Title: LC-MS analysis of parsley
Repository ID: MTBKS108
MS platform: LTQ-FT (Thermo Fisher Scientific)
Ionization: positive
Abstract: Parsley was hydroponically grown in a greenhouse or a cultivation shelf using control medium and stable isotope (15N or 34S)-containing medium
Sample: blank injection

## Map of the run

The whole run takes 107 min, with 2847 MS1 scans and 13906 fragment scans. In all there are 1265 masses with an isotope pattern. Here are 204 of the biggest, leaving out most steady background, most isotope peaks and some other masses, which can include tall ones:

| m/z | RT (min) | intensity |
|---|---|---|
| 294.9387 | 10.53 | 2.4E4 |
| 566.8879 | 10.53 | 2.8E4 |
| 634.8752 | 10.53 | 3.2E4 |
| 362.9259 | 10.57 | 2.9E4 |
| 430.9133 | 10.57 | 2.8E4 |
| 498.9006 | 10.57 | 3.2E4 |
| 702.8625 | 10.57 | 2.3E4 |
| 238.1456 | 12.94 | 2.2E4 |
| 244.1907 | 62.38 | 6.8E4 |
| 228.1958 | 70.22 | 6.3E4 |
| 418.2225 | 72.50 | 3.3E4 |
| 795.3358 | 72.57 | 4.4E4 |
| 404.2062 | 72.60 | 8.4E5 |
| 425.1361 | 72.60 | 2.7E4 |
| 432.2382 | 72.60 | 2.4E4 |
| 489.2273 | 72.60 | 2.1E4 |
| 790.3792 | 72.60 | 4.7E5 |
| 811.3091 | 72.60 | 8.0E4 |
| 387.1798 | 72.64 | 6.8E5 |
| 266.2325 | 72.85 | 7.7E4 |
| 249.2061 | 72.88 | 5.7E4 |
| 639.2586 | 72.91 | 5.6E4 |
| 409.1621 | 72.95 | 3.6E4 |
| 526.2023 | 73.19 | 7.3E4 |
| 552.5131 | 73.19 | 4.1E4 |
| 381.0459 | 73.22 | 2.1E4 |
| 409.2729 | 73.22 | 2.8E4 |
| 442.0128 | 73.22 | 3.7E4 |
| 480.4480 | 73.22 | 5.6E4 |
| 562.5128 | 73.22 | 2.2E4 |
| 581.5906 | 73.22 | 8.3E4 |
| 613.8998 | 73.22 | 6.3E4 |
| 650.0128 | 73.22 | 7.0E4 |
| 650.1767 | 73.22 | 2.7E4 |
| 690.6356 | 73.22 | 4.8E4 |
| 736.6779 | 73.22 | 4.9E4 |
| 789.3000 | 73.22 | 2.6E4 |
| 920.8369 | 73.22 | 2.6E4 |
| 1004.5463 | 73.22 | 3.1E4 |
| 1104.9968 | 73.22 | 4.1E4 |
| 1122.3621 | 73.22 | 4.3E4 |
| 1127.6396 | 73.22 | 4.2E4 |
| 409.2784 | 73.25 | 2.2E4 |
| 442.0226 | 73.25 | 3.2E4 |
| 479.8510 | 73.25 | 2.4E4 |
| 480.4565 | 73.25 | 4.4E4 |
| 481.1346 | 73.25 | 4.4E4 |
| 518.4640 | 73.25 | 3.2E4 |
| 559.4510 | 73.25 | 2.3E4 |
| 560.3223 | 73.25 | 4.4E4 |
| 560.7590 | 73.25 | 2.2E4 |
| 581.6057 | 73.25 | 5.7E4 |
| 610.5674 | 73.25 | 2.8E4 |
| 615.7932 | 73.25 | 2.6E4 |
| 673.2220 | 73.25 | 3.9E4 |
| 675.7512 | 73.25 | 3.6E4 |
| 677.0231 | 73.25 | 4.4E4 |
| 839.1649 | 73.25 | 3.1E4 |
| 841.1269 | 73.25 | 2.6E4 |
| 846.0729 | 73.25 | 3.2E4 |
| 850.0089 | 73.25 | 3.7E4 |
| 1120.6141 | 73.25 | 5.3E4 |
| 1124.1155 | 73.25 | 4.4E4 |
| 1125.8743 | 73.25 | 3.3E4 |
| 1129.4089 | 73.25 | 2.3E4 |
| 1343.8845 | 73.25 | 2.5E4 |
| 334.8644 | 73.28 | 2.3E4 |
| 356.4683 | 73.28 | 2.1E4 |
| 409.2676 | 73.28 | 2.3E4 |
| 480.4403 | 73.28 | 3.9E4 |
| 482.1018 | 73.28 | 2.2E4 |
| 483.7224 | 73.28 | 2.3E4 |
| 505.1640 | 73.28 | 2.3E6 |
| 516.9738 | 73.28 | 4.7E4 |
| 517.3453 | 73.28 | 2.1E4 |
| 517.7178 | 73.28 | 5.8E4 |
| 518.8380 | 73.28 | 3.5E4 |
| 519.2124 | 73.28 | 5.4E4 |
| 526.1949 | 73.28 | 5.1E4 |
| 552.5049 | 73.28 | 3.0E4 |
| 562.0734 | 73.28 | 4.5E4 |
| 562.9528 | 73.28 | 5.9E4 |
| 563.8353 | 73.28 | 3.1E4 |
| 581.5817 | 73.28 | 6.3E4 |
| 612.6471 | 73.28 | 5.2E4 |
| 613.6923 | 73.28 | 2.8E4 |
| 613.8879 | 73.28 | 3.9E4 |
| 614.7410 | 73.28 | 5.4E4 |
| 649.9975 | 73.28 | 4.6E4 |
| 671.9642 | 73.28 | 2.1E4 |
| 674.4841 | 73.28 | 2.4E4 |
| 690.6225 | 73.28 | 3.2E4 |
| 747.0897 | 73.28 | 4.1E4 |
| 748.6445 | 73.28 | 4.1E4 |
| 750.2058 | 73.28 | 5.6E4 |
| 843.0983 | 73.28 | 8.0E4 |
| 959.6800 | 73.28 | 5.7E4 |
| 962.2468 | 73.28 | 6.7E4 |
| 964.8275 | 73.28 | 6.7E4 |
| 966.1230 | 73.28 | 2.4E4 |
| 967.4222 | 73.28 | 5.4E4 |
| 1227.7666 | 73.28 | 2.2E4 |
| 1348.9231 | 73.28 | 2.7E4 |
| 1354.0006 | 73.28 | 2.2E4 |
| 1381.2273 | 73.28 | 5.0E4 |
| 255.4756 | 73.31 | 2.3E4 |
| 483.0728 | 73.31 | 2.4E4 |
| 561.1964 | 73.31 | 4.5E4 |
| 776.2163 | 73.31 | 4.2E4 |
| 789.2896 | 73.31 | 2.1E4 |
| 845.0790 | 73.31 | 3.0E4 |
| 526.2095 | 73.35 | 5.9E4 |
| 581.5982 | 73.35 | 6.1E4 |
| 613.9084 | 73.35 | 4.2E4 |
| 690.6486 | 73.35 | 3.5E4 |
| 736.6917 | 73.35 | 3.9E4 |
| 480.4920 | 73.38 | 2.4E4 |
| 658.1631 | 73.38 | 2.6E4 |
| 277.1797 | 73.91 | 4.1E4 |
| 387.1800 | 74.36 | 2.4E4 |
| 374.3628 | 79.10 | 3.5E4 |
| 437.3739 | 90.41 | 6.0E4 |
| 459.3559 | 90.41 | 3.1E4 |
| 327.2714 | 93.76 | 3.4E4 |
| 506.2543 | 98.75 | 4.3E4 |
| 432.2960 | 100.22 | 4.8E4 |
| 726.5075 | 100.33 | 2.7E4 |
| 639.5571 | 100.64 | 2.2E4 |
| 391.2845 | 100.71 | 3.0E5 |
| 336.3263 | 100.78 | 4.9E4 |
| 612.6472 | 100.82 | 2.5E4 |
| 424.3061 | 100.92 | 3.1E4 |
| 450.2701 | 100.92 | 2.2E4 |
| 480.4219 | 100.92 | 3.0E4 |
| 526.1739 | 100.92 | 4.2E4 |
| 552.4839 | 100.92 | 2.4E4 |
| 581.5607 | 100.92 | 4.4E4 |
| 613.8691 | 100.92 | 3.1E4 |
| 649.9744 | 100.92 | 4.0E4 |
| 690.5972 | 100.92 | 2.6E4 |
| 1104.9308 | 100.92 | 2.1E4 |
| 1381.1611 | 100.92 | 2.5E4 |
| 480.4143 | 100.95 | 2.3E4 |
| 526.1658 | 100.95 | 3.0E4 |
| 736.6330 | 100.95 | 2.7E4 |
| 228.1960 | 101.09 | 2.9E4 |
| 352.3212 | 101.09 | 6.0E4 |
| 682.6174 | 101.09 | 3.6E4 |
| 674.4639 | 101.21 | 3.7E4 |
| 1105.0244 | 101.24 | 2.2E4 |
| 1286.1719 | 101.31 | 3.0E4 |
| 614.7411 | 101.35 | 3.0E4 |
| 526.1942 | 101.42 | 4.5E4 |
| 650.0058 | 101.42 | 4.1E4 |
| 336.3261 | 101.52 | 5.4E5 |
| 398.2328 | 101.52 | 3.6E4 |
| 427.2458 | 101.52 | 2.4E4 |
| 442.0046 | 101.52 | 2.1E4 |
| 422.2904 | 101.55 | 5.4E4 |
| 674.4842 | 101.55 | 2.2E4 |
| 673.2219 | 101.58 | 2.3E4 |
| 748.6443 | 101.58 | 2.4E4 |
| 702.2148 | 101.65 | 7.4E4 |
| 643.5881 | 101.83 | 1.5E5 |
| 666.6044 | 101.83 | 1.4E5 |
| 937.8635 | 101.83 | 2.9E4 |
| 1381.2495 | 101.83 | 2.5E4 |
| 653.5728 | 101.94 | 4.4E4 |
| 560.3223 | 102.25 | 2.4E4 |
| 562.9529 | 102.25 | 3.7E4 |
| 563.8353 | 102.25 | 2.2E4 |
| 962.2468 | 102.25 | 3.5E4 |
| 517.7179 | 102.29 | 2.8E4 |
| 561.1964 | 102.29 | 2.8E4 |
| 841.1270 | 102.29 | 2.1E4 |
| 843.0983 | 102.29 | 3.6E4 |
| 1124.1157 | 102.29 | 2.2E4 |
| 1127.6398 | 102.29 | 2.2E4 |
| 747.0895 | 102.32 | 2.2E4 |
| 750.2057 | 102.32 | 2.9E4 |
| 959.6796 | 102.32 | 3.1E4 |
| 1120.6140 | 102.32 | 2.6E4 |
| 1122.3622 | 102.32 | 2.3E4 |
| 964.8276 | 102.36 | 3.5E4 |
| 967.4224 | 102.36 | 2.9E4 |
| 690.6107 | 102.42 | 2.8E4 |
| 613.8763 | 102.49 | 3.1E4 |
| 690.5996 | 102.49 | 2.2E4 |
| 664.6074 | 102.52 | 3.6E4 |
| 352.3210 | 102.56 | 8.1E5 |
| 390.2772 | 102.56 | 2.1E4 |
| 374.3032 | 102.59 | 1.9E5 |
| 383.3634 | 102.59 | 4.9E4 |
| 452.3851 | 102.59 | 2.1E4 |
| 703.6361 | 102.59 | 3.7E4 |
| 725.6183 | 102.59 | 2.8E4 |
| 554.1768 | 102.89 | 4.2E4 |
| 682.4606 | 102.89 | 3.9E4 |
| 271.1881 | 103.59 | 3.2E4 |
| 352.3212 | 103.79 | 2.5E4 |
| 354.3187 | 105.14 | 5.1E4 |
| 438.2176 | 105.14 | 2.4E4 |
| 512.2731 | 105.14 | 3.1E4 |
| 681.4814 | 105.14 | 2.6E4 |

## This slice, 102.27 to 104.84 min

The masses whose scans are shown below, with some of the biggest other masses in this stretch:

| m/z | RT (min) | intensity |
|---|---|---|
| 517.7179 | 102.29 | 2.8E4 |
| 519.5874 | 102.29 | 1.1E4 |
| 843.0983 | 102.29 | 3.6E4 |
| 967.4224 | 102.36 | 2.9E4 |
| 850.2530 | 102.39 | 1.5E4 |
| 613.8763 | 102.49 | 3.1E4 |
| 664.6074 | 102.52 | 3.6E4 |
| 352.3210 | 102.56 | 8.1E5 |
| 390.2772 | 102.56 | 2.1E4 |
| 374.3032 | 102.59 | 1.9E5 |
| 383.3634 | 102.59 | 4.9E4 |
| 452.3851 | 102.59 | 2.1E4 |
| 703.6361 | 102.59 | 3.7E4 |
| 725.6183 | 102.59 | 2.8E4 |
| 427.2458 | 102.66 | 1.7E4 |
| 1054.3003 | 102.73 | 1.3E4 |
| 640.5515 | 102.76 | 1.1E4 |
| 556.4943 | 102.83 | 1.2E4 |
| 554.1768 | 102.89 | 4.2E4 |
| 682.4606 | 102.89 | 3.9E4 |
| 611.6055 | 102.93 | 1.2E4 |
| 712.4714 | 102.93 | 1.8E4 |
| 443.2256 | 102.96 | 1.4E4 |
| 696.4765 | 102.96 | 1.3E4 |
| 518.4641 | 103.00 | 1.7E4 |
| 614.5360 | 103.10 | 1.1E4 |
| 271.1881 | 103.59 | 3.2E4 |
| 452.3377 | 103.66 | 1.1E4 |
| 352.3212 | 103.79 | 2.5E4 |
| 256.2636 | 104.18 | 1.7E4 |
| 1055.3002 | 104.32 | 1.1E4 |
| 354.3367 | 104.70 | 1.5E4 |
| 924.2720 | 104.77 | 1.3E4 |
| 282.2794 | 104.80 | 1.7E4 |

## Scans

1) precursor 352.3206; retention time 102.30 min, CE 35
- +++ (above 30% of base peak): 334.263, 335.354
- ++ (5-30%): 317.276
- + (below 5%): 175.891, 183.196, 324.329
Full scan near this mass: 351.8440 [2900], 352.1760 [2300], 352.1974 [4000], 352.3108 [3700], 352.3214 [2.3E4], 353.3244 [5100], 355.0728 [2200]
The ion is C22H42NO2+. This scan alone may not settle the call. Much of the strong signal is not assigned to this ion.

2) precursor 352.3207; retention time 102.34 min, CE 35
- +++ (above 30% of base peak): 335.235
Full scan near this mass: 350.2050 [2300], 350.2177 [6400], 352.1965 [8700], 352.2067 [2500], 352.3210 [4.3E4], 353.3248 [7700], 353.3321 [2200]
The ion is C22H42NO2+. This scan alone may not settle the call. Much of the strong signal is not assigned to this ion.

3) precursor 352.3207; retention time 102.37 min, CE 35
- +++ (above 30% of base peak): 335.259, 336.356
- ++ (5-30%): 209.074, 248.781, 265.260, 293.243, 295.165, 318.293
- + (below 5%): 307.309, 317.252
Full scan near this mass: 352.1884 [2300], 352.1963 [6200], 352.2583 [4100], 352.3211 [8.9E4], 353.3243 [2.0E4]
The ion is C22H42NO2+. This scan alone may not settle the call. Much of the strong signal is not assigned to this ion.

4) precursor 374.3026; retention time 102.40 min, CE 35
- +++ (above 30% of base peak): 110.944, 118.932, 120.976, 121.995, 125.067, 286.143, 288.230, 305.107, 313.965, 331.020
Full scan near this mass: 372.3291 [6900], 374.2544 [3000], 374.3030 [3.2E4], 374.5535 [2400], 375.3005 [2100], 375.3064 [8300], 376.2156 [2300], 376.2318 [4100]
Elutes with scan 1, and together they fit one molecule, C22H41NO2, as [M+H]+ there and [M+Na]+ here. So this ion is probably C22H41NNaO2+.

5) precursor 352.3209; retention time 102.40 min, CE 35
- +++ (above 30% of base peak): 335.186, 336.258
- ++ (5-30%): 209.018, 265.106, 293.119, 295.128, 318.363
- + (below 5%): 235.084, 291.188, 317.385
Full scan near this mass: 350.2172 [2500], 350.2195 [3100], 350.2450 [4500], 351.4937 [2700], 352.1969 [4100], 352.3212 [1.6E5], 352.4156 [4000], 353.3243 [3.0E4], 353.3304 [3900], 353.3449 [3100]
The ion is C22H42NO2+. This scan alone may not settle the call. Much of the strong signal is not assigned to this ion.

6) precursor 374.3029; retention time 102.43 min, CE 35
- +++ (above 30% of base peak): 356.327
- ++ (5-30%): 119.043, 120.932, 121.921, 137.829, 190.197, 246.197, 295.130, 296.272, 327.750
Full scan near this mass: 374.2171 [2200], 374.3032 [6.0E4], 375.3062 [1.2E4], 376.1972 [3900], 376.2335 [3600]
Elutes with scan 1, and together they fit one molecule, C22H41NO2, as [M+H]+ there and [M+Na]+ here. So this ion is probably C22H41NNaO2+.

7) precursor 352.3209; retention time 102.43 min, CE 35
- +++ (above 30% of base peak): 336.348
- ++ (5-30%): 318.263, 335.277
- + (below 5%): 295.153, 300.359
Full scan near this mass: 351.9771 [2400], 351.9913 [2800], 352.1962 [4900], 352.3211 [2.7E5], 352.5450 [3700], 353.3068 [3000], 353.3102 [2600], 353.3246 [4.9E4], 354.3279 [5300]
Tentative composition C22H42NO2+. Much of the strong signal is not assigned to this ion.

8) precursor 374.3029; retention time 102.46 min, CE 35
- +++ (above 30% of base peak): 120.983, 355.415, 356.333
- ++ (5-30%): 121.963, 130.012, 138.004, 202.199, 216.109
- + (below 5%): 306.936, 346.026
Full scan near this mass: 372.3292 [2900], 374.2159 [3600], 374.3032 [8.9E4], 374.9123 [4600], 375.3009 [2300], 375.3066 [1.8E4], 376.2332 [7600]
Elutes with scan 1, and the two masses fit one molecule, C22H41NO2, as [M+H]+ there and [M+Na]+ here. So this ion is probably C22H41NNaO2+.

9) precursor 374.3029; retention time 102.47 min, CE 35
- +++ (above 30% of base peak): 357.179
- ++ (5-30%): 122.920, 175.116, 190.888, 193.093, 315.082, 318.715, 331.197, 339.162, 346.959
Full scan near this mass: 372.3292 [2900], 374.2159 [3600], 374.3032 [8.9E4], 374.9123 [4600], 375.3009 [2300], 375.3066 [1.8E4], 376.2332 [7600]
Elutes with scan 1, and together they fit one molecule, C22H41NO2, as [M+H]+ there and [M+Na]+ here. That would make the ion C22H41NNaO2+.

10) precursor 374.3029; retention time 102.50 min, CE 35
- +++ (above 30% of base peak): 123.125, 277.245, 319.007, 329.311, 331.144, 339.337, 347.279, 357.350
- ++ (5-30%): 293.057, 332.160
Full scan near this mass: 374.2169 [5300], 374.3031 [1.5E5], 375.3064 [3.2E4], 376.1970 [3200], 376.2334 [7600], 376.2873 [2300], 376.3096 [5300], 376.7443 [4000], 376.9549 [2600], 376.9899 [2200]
Elutes with scan 1, and the two masses fit one molecule, C22H41NO2, as [M+H]+ there and [M+Na]+ here. The ion is then C22H41NNaO2+.

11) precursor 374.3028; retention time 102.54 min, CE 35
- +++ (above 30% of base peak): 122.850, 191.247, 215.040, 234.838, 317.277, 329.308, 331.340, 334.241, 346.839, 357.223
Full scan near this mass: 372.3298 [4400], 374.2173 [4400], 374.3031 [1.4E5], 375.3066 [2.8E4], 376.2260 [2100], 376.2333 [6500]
This mass peaks at the same time as that of scan 1, and together they fit one molecule, C22H41NO2, as [M+H]+ there and [M+Na]+ here. That would make the ion C22H41NNaO2+.

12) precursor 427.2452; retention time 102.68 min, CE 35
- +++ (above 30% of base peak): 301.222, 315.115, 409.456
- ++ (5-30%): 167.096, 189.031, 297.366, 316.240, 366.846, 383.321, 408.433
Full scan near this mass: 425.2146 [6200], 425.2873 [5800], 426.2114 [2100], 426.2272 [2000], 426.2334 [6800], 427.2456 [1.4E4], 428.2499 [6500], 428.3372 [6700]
Tentative composition C24H36NaO5+. Much of the strong signal is not assigned to this ion.

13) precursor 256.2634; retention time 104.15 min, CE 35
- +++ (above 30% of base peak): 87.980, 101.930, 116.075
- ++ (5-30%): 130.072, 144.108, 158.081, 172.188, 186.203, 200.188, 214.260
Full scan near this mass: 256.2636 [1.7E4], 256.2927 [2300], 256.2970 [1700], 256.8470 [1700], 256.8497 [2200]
Tentative composition C16H34NO+. Much of the strong signal is not assigned to this ion.

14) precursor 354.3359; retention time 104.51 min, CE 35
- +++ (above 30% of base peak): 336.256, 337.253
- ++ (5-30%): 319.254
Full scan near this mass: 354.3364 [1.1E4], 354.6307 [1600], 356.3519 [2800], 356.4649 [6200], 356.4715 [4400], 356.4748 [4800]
Tentative composition C22H44NO2+. This scan alone may not settle the call. Much of the strong signal is not assigned to this ion.

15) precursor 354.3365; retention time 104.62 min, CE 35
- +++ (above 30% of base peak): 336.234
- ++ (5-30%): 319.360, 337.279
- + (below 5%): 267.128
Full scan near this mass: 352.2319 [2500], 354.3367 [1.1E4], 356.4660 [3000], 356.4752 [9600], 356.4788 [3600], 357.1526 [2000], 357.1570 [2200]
Tentative composition C22H44NO2+. This scan alone may not settle the call. Much of the strong signal is not assigned to this ion.

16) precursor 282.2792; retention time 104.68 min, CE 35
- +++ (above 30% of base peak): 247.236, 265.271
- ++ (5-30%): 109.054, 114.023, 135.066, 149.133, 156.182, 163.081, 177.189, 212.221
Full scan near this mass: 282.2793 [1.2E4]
Tentative composition C18H36NO+. Much of the strong signal is not assigned to this ion.

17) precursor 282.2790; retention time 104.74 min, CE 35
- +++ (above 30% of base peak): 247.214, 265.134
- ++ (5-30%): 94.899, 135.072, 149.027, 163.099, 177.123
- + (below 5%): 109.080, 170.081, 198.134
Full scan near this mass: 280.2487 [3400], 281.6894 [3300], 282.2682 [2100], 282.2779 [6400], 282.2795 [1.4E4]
Tentative composition C18H36NO+. Much of the strong signal is not assigned to this ion.

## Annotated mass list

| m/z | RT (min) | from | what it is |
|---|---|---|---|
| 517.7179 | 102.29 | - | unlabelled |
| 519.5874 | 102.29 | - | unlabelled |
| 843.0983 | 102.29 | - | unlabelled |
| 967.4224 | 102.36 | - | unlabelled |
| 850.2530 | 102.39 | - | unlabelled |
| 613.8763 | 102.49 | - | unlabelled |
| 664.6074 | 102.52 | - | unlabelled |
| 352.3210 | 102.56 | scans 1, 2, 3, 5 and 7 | probably C22H42NO2+ (the spectrum may be mixed), which with 374.3032, 390.2772, 703.6361 and 725.6183 fits [M+H]+ of C22H41NO2 |
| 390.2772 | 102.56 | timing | probably [M+K]+ of the molecule that gives 352.3210 (C22H41NO2) |
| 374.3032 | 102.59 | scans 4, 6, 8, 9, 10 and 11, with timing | probably [M+Na]+ of the molecule that gives 352.3210 (C22H41NO2) |
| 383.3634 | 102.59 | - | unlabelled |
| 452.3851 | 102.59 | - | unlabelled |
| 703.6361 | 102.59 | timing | probably [2M+H]+ of the molecule that gives 352.3210 (C22H41NO2) |
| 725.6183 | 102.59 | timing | probably [2M+Na]+ of the molecule that gives 352.3210 (C22H41NO2) |
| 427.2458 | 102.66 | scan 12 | tentatively C24H36NaO5+ (the spectrum may be mixed) |
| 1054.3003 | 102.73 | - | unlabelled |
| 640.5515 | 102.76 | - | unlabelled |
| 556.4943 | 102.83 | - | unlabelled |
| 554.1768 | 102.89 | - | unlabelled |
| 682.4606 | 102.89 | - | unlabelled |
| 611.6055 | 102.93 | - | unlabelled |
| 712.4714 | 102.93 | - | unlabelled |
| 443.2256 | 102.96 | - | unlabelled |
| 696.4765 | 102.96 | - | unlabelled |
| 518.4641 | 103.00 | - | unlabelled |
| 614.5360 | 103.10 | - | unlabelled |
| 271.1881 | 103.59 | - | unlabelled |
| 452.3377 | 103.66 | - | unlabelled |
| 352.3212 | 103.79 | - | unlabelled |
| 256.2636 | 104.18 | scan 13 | tentatively C16H34NO+ (the spectrum may be mixed) |
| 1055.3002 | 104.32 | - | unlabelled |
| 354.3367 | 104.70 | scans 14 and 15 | tentatively C22H44NO2+ (the spectrum may be mixed) |
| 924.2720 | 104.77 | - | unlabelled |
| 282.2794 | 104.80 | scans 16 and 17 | tentatively C18H36NO+ (the spectrum may be mixed), in a PEG-type series, so probably a contaminant |

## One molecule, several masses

- At 102.56 min, 5 masses probably come from one molecule, C22H41NO2: 352.3210 [M+H]+, 374.3032 [M+Na]+, 390.2772 [M+K]+, 703.6361 [2M+H]+ and 725.6183 [2M+Na]+.